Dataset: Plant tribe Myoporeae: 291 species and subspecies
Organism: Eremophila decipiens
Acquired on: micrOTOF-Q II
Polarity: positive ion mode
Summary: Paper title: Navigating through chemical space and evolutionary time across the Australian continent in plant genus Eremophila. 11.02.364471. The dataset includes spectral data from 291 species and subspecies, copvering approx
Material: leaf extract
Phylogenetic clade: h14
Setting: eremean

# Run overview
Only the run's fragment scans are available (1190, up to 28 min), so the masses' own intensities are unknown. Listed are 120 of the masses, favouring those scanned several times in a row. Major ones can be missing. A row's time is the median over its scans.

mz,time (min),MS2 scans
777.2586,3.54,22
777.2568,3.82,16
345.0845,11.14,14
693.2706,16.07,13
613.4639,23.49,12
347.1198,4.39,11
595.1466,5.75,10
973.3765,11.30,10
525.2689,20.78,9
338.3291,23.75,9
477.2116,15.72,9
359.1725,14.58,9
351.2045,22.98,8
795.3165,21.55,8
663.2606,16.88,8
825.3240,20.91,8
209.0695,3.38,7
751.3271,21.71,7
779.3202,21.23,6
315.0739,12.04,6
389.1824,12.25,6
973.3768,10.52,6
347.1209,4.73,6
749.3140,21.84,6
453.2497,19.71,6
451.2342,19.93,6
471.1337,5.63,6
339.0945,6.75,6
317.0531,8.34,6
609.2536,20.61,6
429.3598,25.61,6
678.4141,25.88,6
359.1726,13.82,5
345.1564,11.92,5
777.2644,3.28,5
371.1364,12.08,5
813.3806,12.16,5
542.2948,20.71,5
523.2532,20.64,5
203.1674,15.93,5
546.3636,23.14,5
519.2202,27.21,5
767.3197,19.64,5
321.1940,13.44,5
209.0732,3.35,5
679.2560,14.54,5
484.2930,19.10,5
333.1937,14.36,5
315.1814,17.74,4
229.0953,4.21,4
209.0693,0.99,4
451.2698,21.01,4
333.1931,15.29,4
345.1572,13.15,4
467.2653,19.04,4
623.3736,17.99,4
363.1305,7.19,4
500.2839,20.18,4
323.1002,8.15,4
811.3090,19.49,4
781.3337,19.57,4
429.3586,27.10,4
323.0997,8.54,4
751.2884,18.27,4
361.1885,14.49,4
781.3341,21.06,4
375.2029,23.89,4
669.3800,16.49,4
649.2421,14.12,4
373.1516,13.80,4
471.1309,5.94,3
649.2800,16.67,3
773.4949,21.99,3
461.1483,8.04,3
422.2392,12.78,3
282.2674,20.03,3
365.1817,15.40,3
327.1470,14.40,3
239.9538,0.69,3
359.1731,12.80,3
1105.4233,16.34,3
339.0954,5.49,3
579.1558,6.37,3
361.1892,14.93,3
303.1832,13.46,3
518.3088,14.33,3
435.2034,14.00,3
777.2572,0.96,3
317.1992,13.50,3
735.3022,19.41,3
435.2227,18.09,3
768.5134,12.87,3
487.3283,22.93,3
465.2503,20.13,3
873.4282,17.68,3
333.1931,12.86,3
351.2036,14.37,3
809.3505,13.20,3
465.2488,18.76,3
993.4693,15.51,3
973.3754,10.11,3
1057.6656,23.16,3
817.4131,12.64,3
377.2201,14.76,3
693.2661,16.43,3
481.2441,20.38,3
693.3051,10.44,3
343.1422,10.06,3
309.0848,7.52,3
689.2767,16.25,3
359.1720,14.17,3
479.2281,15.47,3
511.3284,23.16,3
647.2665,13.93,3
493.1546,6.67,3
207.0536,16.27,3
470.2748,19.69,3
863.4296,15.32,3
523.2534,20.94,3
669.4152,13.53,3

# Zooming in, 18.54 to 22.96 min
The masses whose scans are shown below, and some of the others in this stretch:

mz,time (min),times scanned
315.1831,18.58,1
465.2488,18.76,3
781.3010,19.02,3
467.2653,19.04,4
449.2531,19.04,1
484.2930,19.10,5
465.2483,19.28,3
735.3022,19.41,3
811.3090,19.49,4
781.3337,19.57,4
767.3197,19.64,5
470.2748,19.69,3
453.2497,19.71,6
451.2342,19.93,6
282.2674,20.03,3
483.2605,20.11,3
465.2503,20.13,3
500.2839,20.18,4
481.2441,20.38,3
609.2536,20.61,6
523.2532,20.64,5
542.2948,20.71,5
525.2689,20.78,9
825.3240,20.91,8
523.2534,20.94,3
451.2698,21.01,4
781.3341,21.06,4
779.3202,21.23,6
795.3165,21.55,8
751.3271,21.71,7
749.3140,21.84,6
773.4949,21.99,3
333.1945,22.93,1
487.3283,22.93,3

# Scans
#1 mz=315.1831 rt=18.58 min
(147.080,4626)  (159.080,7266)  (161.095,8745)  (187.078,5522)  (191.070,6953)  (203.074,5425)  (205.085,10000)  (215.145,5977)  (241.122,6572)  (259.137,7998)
Probably not a sample metabolite as such: calcium adduct ion, CaC13H32O4Na+. Confidence 0.65.

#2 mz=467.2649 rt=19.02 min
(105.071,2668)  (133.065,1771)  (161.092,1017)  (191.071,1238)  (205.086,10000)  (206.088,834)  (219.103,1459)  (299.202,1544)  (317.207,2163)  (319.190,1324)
Ion formula probably C25H39O8+. Another ion of the same compound would help confirm this. Confidence 0.52.
Peaks: m/z 105.071 C8H9+; m/z 133.065 C9H9O+; m/z 191.071 C11H11O3+; m/z 205.086 C12H13O3+; m/z 219.103 C13H15O3+; m/z 299.202 C20H27O2+; m/z 317.207 C20H29O3+; m/z 319.190 C19H27O4+

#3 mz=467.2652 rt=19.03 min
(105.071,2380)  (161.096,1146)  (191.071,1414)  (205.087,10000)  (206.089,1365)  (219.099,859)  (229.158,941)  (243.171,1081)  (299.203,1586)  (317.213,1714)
Ion formula probably C25H39O8+. Another ion of the same compound would help confirm this. Confidence 0.51.
Peaks: m/z 105.071 C8H9+; m/z 161.096 C11H13O+; m/z 191.071 C11H11O3+; m/z 205.087 C12H13O3+; m/z 219.099 C13H15O3+; m/z 229.158 C16H21O+; m/z 243.171 C17H23O+; m/z 299.203 C20H27O2+; m/z 317.213 C20H29O3+

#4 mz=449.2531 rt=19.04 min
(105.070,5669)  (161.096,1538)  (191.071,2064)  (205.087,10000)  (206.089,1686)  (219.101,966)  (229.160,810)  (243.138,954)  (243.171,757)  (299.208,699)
Ion formula probably C25H37O7+. Confidence 0.83.
Peaks: m/z 105.070 C8H9+; m/z 161.096 C11H13O+; m/z 191.071 C11H11O3+; m/z 205.087 C12H13O3+; m/z 219.101 C13H15O3+; m/z 229.160 C16H21O+; m/z 243.138 C16H19O2+

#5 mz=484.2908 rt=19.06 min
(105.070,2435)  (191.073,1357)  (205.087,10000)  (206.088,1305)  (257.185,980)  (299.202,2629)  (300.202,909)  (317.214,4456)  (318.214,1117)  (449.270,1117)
Ion formula probably C25H42NO8+. Confidence 0.51.
Peaks: m/z 105.070 C8H9+; m/z 205.087 C12H13O3+

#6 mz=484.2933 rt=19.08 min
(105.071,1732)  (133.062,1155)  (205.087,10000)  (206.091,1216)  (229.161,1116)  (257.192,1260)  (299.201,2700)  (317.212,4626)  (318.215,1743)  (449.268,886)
Ion formula probably C25H42NO8+. Confidence 0.51.
Peaks: m/z 105.071 C8H9+; m/z 205.087 C12H13O3+; m/z 257.192 C18H25O+; m/z 317.212 C20H29O3+

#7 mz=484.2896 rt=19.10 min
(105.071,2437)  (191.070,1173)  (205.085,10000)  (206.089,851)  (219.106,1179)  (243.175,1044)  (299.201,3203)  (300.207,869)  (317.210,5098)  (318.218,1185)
Ion formula probably C25H42NO8+. Confidence 0.51.
Peaks: m/z 105.071 C8H9+; m/z 191.070 C11H11O3+; m/z 205.085 C12H13O3+; m/z 243.175 C17H23O+; m/z 317.210 C20H29O3+

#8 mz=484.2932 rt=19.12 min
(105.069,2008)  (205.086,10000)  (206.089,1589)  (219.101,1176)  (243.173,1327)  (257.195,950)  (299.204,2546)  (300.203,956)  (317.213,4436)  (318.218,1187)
Ion formula probably C25H42NO8+. Confidence 0.51.
Peaks: m/z 105.069 C8H9+; m/z 205.086 C12H13O3+; m/z 219.101 C13H15O3+; m/z 243.173 C17H23O+

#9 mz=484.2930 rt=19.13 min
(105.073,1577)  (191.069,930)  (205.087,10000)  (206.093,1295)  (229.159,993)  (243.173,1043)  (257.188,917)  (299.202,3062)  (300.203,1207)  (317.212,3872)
Ion formula probably C25H42NO8+. Confidence 0.51.
Peaks: m/z 191.069 C11H11O3+; m/z 205.087 C12H13O3+; m/z 229.159 C16H21O+; m/z 243.173 C17H23O+; m/z 257.188 C18H25O+; m/z 317.212 C20H29O3+

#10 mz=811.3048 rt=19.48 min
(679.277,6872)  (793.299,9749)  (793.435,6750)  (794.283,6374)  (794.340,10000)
Ion formula probably C35H48N8NaO11S+. Confidence 0.54.
Peaks: m/z 793.299 C35H46N8NaO10S+ (loss of H2O); m/z 794.283 C35H45N7NaO11S+ (loss of NH3)

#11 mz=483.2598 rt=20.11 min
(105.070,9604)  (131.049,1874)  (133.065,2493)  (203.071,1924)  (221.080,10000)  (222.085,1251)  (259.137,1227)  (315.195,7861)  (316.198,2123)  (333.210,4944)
C25H39O9+; most likely C25H38O9 as [M+H]+. No structure assigned. Confidence 0.83. Likely class: Prenol lipids.
Peaks: m/z 105.070 C8H9+; m/z 131.049 C9H7O+; m/z 133.065 C9H9O+; m/z 203.071 C12H11O3+; m/z 221.080 C12H13O4+; m/z 315.195 C20H27O3+

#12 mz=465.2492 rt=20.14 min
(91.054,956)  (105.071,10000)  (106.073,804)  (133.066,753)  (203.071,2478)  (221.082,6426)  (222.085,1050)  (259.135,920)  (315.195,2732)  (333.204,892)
Comes out with scan 11, and together they fit one molecule, C25H38O9, as [M+H]+ there and [M+H-H2O]+ here. The ion is then C25H37O8+.
Peaks: m/z 91.054 C7H7+; m/z 105.071 C8H9+; m/z 133.066 C9H9O+; m/z 203.071 C12H11O3+; m/z 221.082 C12H13O4+; m/z 259.135 C16H19O3+; m/z 315.195 C20H27O3+; m/z 333.204 C20H29O4+

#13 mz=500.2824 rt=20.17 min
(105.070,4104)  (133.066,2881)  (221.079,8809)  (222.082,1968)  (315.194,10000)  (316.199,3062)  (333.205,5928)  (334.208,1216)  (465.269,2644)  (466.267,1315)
Appears at about the same time as scan 11, and the two masses fit one molecule, C25H38O9, as [M+H]+ there and [M+NH4]+ here. So this ion is probably C25H42NO9+.
Peaks: m/z 105.070 C8H9+; m/z 133.066 C9H9O+; m/z 221.079 C12H13O4+; m/z 333.205 C20H29O4+

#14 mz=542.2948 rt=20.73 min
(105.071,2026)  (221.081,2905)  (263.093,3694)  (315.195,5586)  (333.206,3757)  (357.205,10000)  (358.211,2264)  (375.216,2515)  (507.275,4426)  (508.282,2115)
Ion formula probably C27H44NO10+. Confidence 0.51.
Peaks: m/z 105.071 C8H9+; m/z 221.081 C12H13O4+; m/z 263.093 C14H15O5+; m/z 315.195 C20H27O3+; m/z 333.206 C20H29O4+; m/z 375.216 C22H31O5+

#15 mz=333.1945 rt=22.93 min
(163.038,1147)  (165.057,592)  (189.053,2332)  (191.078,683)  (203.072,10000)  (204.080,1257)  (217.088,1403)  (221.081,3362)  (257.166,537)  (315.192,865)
Reads as metal adduct ion. Confidence 0.58.

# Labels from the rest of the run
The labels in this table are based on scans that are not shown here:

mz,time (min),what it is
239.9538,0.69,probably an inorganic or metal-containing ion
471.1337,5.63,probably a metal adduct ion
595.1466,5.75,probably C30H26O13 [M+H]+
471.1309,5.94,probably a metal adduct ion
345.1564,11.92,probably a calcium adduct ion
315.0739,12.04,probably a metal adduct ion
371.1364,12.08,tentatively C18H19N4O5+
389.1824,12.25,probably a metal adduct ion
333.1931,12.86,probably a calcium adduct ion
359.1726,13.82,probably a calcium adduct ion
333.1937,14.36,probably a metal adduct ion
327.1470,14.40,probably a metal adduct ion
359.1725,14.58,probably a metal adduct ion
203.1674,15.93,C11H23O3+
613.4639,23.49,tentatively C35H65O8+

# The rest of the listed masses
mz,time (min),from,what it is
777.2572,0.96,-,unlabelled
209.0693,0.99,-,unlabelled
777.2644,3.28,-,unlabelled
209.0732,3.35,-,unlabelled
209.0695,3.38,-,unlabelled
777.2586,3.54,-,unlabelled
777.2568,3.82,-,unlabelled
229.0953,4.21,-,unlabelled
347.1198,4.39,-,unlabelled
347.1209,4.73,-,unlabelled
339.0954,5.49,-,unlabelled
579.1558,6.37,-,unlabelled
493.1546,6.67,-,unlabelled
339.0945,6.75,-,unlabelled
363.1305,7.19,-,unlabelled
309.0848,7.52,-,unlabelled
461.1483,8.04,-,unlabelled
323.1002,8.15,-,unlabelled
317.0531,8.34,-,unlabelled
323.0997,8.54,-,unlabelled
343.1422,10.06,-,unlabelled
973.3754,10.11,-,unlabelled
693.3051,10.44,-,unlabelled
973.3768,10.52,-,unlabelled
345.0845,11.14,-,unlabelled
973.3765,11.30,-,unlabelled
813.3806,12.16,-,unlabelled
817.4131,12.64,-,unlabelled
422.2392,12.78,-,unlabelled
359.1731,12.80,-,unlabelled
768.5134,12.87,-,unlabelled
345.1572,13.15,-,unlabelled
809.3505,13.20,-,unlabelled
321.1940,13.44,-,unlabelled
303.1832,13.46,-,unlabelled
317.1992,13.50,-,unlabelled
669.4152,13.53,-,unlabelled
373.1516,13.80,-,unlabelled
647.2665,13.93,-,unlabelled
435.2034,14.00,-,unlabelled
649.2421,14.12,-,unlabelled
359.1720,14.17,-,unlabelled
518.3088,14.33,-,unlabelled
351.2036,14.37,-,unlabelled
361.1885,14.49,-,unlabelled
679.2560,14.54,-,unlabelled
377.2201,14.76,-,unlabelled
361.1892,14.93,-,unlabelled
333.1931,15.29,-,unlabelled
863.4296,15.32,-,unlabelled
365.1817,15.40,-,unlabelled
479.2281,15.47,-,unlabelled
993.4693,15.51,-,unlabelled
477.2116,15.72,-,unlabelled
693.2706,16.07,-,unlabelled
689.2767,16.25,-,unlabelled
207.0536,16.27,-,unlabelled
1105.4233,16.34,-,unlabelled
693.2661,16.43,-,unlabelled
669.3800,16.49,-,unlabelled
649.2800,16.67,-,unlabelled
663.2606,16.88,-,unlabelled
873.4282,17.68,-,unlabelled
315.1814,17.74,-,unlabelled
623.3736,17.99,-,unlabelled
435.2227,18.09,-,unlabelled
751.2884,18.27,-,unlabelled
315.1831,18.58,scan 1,probably a calcium adduct ion
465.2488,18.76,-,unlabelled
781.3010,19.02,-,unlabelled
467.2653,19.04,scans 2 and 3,tentatively C25H39O8+
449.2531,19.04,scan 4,tentatively C25H37O7+
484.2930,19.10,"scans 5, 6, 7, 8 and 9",tentatively C25H42NO8+
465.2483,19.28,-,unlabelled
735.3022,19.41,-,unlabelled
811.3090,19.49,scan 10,tentatively C35H48N8NaO11S+
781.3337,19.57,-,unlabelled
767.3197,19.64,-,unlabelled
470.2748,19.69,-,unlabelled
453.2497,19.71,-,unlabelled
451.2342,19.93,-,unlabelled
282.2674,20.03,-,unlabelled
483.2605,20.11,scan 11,probably C25H38O9 [M+H]+
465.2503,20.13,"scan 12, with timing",probably [M+H-H2O]+ of the molecule that gives 483.2605 (C25H38O9)
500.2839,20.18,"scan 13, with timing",probably [M+NH4]+ of the molecule that gives 483.2605 (C25H38O9)
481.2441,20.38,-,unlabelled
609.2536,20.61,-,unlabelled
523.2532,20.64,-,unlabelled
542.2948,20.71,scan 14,tentatively C27H44NO10+
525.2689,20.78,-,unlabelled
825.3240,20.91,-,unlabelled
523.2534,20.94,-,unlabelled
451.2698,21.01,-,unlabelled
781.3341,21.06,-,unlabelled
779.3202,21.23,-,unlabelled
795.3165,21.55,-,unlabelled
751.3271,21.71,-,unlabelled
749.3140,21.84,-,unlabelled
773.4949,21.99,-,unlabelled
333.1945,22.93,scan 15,probably a metal adduct ion
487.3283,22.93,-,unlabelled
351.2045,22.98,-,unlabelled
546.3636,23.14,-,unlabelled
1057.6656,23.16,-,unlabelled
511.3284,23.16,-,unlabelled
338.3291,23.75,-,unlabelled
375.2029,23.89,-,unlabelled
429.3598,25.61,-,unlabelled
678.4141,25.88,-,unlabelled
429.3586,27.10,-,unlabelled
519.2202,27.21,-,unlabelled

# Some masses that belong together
- At 20.11 min, 3 masses probably come from one molecule, C25H38O9: 483.2605 [M+H]+, 500.2839 [M+NH4]+ and 465.2503 [M+H-H2O]+.